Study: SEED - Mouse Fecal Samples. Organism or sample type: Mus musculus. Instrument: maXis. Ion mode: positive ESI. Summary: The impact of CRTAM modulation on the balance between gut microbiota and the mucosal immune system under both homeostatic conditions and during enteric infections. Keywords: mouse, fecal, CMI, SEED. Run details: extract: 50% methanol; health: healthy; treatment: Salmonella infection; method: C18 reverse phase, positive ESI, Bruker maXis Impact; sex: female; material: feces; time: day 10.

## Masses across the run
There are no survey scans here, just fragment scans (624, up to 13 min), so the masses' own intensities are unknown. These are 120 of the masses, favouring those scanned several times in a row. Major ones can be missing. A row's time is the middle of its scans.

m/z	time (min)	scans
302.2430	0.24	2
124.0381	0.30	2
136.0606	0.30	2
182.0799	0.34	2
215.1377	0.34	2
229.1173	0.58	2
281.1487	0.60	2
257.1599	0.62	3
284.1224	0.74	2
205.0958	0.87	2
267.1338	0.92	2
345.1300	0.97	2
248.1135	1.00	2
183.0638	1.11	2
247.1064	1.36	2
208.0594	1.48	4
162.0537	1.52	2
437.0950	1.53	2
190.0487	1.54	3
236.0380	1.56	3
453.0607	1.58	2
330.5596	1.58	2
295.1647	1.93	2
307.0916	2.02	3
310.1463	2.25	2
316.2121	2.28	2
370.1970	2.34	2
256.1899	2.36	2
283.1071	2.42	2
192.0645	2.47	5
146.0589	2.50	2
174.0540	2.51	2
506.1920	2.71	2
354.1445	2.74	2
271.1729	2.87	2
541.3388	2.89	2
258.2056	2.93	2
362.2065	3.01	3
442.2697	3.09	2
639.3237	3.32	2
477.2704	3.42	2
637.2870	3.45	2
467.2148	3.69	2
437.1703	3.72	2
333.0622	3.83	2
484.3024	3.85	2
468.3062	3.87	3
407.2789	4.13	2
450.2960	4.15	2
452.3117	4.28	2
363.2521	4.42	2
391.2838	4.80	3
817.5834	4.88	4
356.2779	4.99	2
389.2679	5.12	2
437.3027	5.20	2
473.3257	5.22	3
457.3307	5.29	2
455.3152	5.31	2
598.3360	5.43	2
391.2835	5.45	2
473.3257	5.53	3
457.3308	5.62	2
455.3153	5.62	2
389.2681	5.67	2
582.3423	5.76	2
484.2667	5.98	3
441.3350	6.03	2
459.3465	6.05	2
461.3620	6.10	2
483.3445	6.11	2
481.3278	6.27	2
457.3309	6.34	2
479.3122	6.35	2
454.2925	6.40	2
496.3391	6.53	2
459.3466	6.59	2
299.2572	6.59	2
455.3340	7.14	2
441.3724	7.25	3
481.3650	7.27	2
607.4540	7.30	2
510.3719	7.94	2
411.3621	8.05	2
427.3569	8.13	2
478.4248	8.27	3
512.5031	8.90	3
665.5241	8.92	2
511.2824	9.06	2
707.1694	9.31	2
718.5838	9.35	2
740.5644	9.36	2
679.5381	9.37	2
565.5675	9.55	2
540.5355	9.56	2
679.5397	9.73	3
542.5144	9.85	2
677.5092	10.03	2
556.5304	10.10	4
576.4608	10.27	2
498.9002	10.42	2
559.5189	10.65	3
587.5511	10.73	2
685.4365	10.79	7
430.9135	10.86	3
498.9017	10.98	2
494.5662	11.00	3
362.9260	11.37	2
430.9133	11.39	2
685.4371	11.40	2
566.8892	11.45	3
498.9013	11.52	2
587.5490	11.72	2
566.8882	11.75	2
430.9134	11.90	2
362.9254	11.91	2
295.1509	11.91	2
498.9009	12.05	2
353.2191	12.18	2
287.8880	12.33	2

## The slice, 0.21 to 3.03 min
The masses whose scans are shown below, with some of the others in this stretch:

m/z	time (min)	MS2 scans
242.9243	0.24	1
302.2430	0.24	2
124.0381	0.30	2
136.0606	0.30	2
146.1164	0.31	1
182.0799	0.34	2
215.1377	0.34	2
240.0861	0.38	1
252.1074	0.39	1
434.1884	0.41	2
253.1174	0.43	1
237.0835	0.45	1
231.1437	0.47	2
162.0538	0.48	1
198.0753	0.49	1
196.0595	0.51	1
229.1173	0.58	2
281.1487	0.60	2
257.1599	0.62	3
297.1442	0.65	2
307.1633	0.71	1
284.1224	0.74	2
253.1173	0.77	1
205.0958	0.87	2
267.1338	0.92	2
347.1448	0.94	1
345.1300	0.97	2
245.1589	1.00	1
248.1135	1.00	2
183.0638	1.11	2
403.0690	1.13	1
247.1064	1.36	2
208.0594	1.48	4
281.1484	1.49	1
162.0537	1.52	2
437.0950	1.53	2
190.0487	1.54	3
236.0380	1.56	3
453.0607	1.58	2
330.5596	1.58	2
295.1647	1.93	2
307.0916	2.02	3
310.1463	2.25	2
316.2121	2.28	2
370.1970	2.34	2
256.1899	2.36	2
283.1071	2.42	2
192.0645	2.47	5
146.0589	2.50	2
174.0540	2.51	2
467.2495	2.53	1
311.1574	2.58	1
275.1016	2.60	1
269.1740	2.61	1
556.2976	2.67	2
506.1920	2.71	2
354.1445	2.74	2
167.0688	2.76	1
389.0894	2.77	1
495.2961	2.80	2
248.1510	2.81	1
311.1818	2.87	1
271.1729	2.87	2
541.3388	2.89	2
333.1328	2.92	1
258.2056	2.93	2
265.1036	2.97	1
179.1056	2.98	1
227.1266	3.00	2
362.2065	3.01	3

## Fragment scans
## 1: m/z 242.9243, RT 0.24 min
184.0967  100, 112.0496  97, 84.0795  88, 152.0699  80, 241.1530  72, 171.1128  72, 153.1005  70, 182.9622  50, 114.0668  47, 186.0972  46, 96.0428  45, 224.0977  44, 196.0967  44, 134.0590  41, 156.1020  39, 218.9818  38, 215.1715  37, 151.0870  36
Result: No formula scored well. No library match.

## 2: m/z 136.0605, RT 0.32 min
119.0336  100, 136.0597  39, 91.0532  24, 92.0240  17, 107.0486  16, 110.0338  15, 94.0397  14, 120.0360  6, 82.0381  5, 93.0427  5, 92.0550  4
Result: Best ion formula, uncertain: C5H6N5+. Estimated probability 0.89. Likely class: Imidazopyrimidines. A better scan would help confirm this.
Peak formulas, by exact mass:
m/z 92.0240 C4H2N3+ (loss of CH4N2)
m/z 94.0397 C4H4N3+ (loss of CH2N2)
m/z 119.0336 C5H3N4+ (loss of NH3)
m/z 136.0597 C5H6N5+ (precursor)

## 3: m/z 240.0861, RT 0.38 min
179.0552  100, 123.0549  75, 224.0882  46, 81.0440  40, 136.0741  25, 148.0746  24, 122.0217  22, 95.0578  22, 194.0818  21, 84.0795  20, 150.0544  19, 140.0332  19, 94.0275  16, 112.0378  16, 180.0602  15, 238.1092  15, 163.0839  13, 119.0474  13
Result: Ion formula C11H14NO5+; adduct and structure open. A better scan would help confirm this. Estimated probability 0.92.
Peak formulas, by exact mass:
m/z 84.0795 C5H10N+
m/z 94.0275 C5H4NO+
m/z 112.0378 C5H6NO2+
m/z 119.0474 C8H7O+
m/z 122.0217 C6H4NO2+
m/z 136.0741 C8H10NO+
m/z 140.0332 C6H6NO3+
m/z 148.0746 C9H10NO+ (loss of C2H4O4)
m/z 150.0544 C8H8NO2+ (loss of C3H6O3)
m/z 179.0552 C9H9NO3+•

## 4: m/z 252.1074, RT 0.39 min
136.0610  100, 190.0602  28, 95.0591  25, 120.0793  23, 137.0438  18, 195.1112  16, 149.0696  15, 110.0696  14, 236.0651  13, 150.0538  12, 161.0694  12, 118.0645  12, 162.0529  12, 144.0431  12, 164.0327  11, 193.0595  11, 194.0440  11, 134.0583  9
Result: Best ion formula, uncertain: C10H14N5O3+. Estimated probability 0.66.
Peak formulas, by exact mass:
m/z 95.0591 C5H7N2+
m/z 110.0696 C5H8N3+
m/z 118.0645 C8H8N+
m/z 120.0793 C8H10N+
m/z 134.0583 C8H8NO+
m/z 136.0610 C5H6N5+
m/z 137.0438 C5H5N4O+
m/z 149.0696 C8H9N2O+
m/z 150.0538 C8H8NO2+
m/z 161.0694 C9H9N2O+ (loss of CH5N3O2)
m/z 164.0327 C8H6NO3+ (loss of C2H8N4)
m/z 190.0602 C9H8N3O2+ (loss of CH6N2O)
m/z 193.0595 C9H9N2O3+ (loss of CH5N3)

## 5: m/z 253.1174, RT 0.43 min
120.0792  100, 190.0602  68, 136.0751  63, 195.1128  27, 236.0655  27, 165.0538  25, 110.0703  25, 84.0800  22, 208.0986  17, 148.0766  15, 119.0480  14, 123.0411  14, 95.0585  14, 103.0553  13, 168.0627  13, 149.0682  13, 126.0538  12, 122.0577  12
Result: Best ion formula, uncertain: C12H17N2O4+. Estimated probability 0.54.
Possible structures for C12H16N2O4 [M+H]+ (probability):
8% CC(N)C(=O)NC(Cc1ccc(O)cc1)C(=O)O
3% H-Beta-Ala-Tyr-OH, NCCC(=O)NC(Cc1ccc(O)cc1)C(=O)O
89% none of these
Peak formulas, by exact mass:
m/z 84.0800 C5H10N+
m/z 119.0480 C8H7O+
m/z 120.0792 C8H10N+
m/z 126.0538 C6H8NO2+
m/z 136.0751 C8H10NO+
m/z 165.0538 C9H9O3+ (loss of C3H8N2O)
m/z 190.0602 C11H10O3+•

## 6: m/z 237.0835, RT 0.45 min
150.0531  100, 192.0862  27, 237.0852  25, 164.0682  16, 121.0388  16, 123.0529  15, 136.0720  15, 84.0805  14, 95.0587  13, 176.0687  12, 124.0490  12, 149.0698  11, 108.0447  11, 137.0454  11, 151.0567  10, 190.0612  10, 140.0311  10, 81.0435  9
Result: Fragments with one fitting formula: 84.0805 C5H10N+, 81.0435 C4H5N2+. Ranked ion formulas (unconfirmed): C9H12F3N2O2+, score 0.11. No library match.

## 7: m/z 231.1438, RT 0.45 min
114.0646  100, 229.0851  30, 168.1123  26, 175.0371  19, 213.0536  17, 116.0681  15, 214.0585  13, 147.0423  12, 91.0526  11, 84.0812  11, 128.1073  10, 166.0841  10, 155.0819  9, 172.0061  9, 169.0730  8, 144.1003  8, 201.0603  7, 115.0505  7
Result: Best ion formula, uncertain: C9H19N4O3+. Estimated probability 0.52.
Peak formulas, by exact mass:
m/z 91.0526 C7H7+
m/z 114.0646 C4H8N3O+
m/z 144.1003 C7H14NO2+ (loss of C2H5N3O)
m/z 168.1123 C8H14N3O+ (loss of CH5NO2)

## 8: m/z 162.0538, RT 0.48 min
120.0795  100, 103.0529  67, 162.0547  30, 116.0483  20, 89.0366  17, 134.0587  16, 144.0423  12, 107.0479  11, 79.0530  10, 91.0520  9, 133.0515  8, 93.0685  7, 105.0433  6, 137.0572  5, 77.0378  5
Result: Ion C9H8NO2+, likely [M+H]+ of C9H7NO2; structure open. Estimated probability 0.79.
Possible structures for C9H7NO2 [M+H]+ (probability):
7% 2,8-Quinolinediol, O=c1ccc2cccc(O)c2[nH]1
7% Jineol, Oc1cnc2c(O)cccc2c1
86% none of these
Peak formulas, by exact mass:
m/z 77.0378 C6H5+ (loss of C3H3NO2)
m/z 79.0530 C6H7+ (loss of C3HNO2)
m/z 103.0529 C8H7+ (loss of CHNO2)
m/z 107.0479 C7H7O+ (loss of C2HNO)
m/z 116.0483 C8H6N+ (loss of CH2O2)
m/z 134.0587 C8H8NO+ (loss of CO)
m/z 144.0423 C9H6NO+ (loss of H2O)
m/z 162.0547 C9H8NO2+ (precursor)

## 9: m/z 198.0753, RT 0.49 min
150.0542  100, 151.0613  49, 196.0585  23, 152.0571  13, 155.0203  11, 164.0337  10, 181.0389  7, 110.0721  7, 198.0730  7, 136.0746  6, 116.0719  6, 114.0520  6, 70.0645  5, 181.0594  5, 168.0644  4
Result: Ion C9H12NO4+, likely [M+H]+ of C9H11NO4; structure open. Estimated probability 0.78.
Peak formulas, by exact mass:
m/z 70.0645 C4H8N+
m/z 136.0746 C8H10NO+ (loss of CH2O3)
m/z 150.0542 C8H8NO2+ (loss of CH4O2)
m/z 151.0613 C8H9NO2+•
m/z 155.0203 C6H5NO4+•
m/z 164.0337 C8H6NO3+
m/z 168.0644 C8H10NO3+ (loss of CH2O)
m/z 198.0730 C9H12NO4+ (precursor)

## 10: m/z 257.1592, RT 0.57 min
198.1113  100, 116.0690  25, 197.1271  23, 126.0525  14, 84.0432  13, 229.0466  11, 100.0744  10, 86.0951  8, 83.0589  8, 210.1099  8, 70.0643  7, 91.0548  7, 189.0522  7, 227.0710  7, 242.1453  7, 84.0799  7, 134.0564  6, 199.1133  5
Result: Ion C11H21N4O3+, likely [M+H]+ of C11H20N4O3; structure open. Estimated probability 0.71.
Possible structures for C11H20N4O3 [M+H]+ (probability):
17% NC(N)=NCCCCC(=O)N1CCCC1C(=O)O (in silico)
83% none of these
Peak formulas, by exact mass:
m/z 70.0643 C4H8N+
m/z 83.0589 C4H7N2+
m/z 84.0432 C4H6NO+
m/z 84.0799 C5H10N+
m/z 86.0951 C5H12N+
m/z 100.0744 C5H10NO+
m/z 116.0690 C5H10NO2+
m/z 126.0525 C4H6N4O+•
m/z 197.1271 C10H17N2O2+ (loss of CH4N2O)
m/z 198.1113 C10H16NO3+ (loss of CH5N3)

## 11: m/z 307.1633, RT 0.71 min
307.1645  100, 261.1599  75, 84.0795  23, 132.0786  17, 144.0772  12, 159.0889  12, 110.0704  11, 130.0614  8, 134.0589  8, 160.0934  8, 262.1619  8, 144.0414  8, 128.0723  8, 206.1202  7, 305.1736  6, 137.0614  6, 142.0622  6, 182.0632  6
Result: Fragments with one fitting formula: 84.0795 C5H10N+. Commonly read as 84.0795 (lysine or pipecolate immonium), though other structures fit. No formula scored well. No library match.

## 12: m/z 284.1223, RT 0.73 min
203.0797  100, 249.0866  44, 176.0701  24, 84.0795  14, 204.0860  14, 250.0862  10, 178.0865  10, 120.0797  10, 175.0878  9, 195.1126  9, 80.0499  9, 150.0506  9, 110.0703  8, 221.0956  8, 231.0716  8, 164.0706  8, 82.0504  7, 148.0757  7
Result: Fragments with one fitting formula: 120.0797 C8H10N+, 84.0795 C5H10N+. No formula scored well. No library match.

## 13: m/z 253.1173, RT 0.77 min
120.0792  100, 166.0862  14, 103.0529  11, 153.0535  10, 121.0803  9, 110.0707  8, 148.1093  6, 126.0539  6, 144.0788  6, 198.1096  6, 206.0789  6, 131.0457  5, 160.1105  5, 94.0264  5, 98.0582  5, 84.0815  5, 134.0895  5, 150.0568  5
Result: Tentatively Ser-phe, NC(CO)C(=O)NC(Cc1ccccc1)C(=O)O or a related isomer (C12H16N2O4, [M+H]+). Estimated probability 0.65. Likely class: Carboxylic acids and derivatives.
Peak formulas, by exact mass:
m/z 98.0582 C5H8NO+
m/z 103.0529 C8H7+
m/z 120.0792 C8H10N+
m/z 126.0539 C6H8NO2+
m/z 144.0788 C10H10N+
m/z 153.0535 C8H9O3+
m/z 160.1105 C11H14N+ (loss of CH3NO4)
m/z 198.1096 C10H16NO3+ (loss of C2HNO)
m/z 206.0789 C11H12NO3+ (loss of CH5NO)

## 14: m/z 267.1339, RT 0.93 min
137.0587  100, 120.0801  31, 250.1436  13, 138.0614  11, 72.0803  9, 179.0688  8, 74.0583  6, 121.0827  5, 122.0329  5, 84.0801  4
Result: Best ion formula, uncertain: C13H19N2O4+. Estimated probability 0.68. Likely class: Carboxylic acids and derivatives. A better scan would help confirm this.
Peak formulas, by exact mass:
m/z 72.0803 C4H10N+
m/z 84.0801 C5H10N+
m/z 120.0801 C8H10N+
m/z 137.0587 C8H9O2+
m/z 179.0688 C10H11O3+ (loss of C3H8N2O)

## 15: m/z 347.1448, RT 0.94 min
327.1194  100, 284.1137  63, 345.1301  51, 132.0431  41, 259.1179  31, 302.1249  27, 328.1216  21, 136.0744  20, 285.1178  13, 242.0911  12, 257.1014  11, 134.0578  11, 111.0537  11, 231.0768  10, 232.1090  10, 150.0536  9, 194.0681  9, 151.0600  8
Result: Fragments with one fitting formula: 111.0537 C5H7N2O+. No formula scored well. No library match.

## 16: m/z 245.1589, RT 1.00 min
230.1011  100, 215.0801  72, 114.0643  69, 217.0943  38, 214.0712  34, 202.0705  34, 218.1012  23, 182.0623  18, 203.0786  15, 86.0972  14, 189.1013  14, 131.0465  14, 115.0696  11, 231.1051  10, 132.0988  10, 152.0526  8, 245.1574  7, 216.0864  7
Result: Best ion formula, uncertain: C10H21N4O3+. A better scan would help confirm this. Much of the strong signal is not assigned to this ion.

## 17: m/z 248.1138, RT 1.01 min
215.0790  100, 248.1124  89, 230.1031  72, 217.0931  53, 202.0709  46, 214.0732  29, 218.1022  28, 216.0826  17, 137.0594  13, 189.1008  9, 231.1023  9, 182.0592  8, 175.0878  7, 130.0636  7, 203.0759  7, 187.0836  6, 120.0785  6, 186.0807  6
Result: Ion C11H14N5O2+, likely [M+H]+ of C11H13N5O2; structure open. A better scan would help confirm this. Estimated probability 0.72.
Possible structures for C11H13N5O2 [M+H]+ (probability):
12% CC(CO)c1cn2c3nc[nH]c3c(=O)n(C)c2n1 (in silico)
88% none of these
Peak formulas, by exact mass:
m/z 130.0636 C9H8N+
m/z 137.0594 C8H9O2+
m/z 202.0709 C9H8N5O+ (loss of C2H6O)
m/z 215.0790 C10H9N5O+•
m/z 217.0931 C10H11N5O+•
m/z 218.1022 C10H12N5O+ (loss of CH2O)
m/z 230.1031 C11H12N5O+ (loss of H2O)
m/z 248.1124 C11H14N5O2+ (precursor)

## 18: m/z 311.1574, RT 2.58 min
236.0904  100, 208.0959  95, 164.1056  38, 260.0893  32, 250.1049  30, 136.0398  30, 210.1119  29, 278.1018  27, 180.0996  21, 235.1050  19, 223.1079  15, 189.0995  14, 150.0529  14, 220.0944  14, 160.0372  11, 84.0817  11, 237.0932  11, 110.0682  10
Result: No formula scored well. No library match.

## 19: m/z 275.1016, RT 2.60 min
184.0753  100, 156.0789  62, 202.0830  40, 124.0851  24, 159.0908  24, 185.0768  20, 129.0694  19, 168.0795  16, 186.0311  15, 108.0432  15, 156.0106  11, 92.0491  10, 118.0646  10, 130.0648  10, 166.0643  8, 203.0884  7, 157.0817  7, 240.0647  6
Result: Fragments with one fitting formula: 156.0789 C11H10N+, 130.0648 C9H8N+, 129.0694 C10H9+, 124.0851 C6H10N3+, 118.0646 C8H8N+, 92.0491 C6H6N+. No formula scored well. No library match.

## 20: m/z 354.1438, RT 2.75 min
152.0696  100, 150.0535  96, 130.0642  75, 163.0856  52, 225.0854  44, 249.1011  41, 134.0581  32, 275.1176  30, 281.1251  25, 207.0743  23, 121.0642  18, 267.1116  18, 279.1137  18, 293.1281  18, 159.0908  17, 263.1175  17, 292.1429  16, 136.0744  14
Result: Ion C19H20N3O4+, likely [M+H]+ of C19H19N3O4; structure open. Estimated probability 0.86.
Possible structures for C19H19N3O4 [M+H]+ (probability):
46% Cc1ncc(CO)c(C2NC(C(=O)O)Cc3c2[nH]c2ccccc32)c1O
9% Cc1ncc(CO)c(C=NC(Cc2c[nH]c3ccccc23)C(=O)O)c1O
3% O=C(O)C1=CC(=CC=NC(Cc2c[nH]c3ccccc23)C(=O)O)CCN1
42% none of these
Peak formulas, by exact mass:
m/z 121.0642 C8H9O+
m/z 130.0642 C9H8N+
m/z 134.0581 C8H8NO+
m/z 136.0744 C8H10NO+
m/z 150.0535 C8H8NO2+
m/z 152.0696 C8H10NO2+
m/z 159.0908 C10H11N2+
m/z 163.0856 C9H11N2O+
m/z 207.0743 C10H11N2O3+
m/z 225.0854 C10H13N2O4+
m/z 249.1011 C16H13N2O+
m/z 267.1116 C16H15N2O2+ (loss of C3H5NO2)
m/z 281.1251 C17H17N2O2+ (loss of C2H3NO2)
m/z 292.1429 C18H18N3O+ (loss of CH2O3)

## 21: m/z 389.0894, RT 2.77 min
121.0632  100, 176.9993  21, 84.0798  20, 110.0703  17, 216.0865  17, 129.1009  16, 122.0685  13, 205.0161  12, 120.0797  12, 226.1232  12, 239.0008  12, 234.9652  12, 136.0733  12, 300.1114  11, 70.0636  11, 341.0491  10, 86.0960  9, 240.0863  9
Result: Best ion formula, uncertain: C20H18KN2O4+. This ion alone may not settle the call. Estimated probability 0.64.
Peak formulas, by exact mass:
m/z 70.0636 C4H8N+
m/z 84.0798 C5H10N+
m/z 120.0797 C8H10N+
m/z 121.0632 C8H9O+
m/z 216.0865 C12H12N2O2+•

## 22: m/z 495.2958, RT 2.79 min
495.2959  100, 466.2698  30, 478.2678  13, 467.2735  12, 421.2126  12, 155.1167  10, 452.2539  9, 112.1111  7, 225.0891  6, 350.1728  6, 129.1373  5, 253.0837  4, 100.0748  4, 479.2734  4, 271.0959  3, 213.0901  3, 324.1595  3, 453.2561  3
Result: Ion C28H39N4O4+, likely [M+H]+ of C28H38N4O4; structure open. Estimated probability 0.97.
Possible structures for C28H38N4O4 [M+H]+ (probability):
8% O=C1CC2NCCCNCCCCN(CCCN1)C(=O)CCc1ccc(O)c(c1)Oc1ccc2cc1 (in silico)
3% O=C1CC2NCCCNCCCCN(CCCN1)C(=O)C(Cc1ccc(O)cc1)c1cc2ccc1O (in silico)
89% none of these
Peak formulas, by exact mass:
m/z 100.0748 C5H10NO+
m/z 112.1111 C7H14N+
m/z 129.1373 C7H17N2+
m/z 155.1167 C8H15N2O+
m/z 213.0901 C14H13O2+
m/z 225.0891 C15H13O2+
m/z 253.0837 C16H13O3+
m/z 350.1728 C22H24NO3+
m/z 478.2678 C28H36N3O4+ (loss of NH3)
m/z 495.2959 C28H39N4O4+ (precursor)

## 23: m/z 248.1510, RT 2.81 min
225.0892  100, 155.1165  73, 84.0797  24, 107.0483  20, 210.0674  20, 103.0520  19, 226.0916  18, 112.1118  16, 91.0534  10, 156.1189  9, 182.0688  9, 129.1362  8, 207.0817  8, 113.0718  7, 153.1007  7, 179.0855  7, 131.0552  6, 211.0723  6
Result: Fragments with one fitting formula: 112.1118 C7H14N+, 84.0797 C5H10N+. Commonly read as 84.0797 (lysine or pipecolate immonium), though other structures fit. No formula scored well. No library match.

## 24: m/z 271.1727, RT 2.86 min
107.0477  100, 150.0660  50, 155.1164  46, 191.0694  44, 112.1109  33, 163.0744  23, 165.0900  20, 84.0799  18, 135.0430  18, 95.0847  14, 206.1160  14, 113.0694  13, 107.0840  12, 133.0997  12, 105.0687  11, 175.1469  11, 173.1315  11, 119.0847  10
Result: Fragments with one fitting formula: 112.1109 C7H14N+, 107.0840 C8H11+, 95.0847 C7H11+, 84.0799 C5H10N+. Commonly read as 84.0799 (lysine or pipecolate immonium), though other structures fit. No formula scored well. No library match.

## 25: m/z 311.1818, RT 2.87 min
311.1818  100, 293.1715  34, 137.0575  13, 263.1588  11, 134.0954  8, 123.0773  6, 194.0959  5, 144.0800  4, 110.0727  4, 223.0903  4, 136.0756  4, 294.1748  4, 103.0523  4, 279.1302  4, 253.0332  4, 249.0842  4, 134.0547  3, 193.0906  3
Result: Best ion formula, uncertain: C15H28NaO5+. A better scan would help confirm this. Estimated probability 0.72.
Peak formulas, by exact mass:
m/z 103.0523 C8H7+
m/z 123.0773 C6H12NaO+
m/z 137.0575 C8H9O2+
m/z 263.1588 C14H24NaO3+ (loss of CH4O2)
m/z 293.1715 C15H26NaO4+ (loss of H2O)
m/z 311.1818 C15H28NaO5+ (precursor)

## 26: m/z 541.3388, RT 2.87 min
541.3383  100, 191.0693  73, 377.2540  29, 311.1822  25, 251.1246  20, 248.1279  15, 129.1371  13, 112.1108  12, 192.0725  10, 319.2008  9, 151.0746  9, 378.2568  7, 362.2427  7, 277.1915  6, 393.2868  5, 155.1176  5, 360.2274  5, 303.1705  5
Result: Fragments with one fitting formula: 155.1176 C8H15N2O+, 129.1371 C7H17N2+, 112.1108 C7H14N+. Ranked ion formulas (unconfirmed): C27H49N4O5S+, score 0.18; C30H45N4O5+, score 0.08. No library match.

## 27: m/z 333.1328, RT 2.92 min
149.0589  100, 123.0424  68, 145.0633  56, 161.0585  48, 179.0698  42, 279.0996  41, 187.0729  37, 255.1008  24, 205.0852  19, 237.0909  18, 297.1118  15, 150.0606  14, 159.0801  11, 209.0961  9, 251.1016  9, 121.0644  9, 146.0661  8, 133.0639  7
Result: Best ion formula, uncertain: C18H21O6+. Estimated probability 0.85.
Peak formulas, by exact mass:
m/z 121.0644 C8H9O+
m/z 123.0424 C7H7O2+
m/z 133.0639 C9H9O+
m/z 145.0633 C10H9O+
m/z 149.0589 C9H9O2+
m/z 159.0801 C11H11O+
m/z 161.0585 C10H9O2+
m/z 179.0698 C10H11O3+
m/z 187.0729 C12H11O2+
m/z 205.0852 C12H13O3+
m/z 255.1008 C16H15O3+ (loss of C2H6O3)
m/z 279.0996 C18H15O3+ (loss of 3 H2O)

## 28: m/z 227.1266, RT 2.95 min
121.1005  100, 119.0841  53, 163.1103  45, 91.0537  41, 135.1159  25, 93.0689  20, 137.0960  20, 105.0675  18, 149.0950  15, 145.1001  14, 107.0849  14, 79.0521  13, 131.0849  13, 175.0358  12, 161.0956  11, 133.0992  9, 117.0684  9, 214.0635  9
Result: Ion C12H19O4+, likely [M+H]+ of C12H18O4; structure open. Estimated probability 0.73.
Peak formulas, by exact mass:
m/z 91.0537 C7H7+
m/z 93.0689 C7H9+
m/z 107.0849 C8H11+
m/z 117.0684 C9H9+
m/z 119.0841 C9H11+
m/z 121.1005 C9H13+
m/z 131.0849 C10H11+
m/z 133.0992 C10H13+ (loss of C2H6O4)
m/z 135.1159 C10H15+ (loss of C2H4O4)
m/z 145.1001 C11H13+
m/z 149.0950 C10H13O+ (loss of C2H6O3)
m/z 161.0956 C11H13O+
m/z 163.1103 C11H15O+ (loss of CH2O2 + H2O)

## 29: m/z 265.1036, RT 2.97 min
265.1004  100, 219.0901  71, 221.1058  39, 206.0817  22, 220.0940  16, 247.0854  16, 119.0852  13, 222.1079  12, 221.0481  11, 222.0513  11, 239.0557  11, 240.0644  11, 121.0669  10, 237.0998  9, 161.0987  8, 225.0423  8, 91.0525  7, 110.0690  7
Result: Ion formula C12H18NaO5+; adduct and structure open. This ion alone may not settle the call. Much of the strong signal is not assigned to this ion.

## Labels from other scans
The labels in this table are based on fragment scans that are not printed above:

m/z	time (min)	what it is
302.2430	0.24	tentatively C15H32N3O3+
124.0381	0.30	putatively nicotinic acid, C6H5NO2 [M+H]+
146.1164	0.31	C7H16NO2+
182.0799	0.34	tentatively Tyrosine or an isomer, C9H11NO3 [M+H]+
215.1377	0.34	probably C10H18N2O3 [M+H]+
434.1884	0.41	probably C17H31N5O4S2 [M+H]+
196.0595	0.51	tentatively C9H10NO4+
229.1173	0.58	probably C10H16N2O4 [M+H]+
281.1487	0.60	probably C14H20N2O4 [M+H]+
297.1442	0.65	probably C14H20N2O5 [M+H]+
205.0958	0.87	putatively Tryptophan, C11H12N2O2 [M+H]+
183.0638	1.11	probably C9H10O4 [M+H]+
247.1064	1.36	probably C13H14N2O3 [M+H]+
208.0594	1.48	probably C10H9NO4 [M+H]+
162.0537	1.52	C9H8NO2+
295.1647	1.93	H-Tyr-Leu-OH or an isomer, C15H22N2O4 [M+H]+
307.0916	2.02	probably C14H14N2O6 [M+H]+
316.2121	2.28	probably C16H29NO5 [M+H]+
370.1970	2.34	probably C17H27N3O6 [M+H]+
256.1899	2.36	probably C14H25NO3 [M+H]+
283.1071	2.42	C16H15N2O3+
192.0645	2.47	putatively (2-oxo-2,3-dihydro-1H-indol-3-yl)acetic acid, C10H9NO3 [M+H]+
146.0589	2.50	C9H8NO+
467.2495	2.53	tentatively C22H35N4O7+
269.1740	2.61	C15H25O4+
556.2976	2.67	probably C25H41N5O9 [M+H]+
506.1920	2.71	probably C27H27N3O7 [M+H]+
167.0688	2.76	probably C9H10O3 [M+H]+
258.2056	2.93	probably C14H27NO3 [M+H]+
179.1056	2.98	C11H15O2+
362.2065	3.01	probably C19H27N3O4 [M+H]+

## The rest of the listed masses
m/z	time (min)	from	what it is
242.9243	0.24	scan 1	unknown
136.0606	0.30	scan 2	tentatively C5H6N5+
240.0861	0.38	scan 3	probably C11H14NO5+
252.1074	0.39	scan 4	tentatively C10H14N5O3+
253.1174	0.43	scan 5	tentatively C12H17N2O4+
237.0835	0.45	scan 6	unknown
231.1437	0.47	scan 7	tentatively C9H19N4O3+
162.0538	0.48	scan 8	probably C9H7NO2 [M+H]+
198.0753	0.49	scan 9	probably C9H11NO4 [M+H]+
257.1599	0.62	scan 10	probably C11H20N4O3 [M+H]+
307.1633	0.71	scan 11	unknown
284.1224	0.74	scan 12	unknown
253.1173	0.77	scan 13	tentatively Ser-phe or an isomer, C12H16N2O4 [M+H]+
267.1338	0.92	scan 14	tentatively C13H19N2O4+
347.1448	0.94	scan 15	unknown
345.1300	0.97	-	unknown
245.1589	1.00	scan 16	tentatively C10H21N4O3+ (the spectrum may be mixed)
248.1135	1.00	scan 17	probably C11H13N5O2 [M+H]+
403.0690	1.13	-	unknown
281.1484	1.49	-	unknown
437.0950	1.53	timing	probably [2M+Na]+ of the molecule that gives 208.0594 (C10H9NO4)
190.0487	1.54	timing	probably [M+H-H2O]+ of the molecule that gives 208.0594 (C10H9NO4)
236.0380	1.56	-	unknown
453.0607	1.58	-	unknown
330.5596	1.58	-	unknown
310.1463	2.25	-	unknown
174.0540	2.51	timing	probably [M+H-H2O]+ of the molecule that gives 192.0645 (putatively (2-oxo-2,3-dihydro-1H-indol-3-yl)acetic acid)
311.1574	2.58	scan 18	unknown
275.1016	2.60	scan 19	unknown
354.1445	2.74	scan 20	probably C19H19N3O4 [M+H]+
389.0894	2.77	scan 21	tentatively C20H18KN2O4+
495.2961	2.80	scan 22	probably C28H38N4O4 [M+H]+
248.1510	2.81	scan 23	unknown
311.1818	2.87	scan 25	tentatively C15H28NaO5+
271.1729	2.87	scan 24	unknown
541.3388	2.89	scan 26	unknown
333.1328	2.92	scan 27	tentatively C18H21O6+
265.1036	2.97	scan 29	probably C12H18NaO5+ (the spectrum may be mixed)
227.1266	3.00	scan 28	probably C12H18O4 [M+H]+

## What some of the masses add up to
- At 1.48 min, 3 masses probably come from one molecule, C10H9NO4: 208.0594 [M+H]+, 190.0487 [M+H-H2O]+ and 437.0950 [2M+Na]+.
- At 2.47 min, 2 masses probably come from one molecule, putatively (2-oxo-2,3-dihydro-1H-indol-3-yl)acetic acid (C10H9NO3): 192.0645 [M+H]+ and 174.0540 [M+H-H2O]+.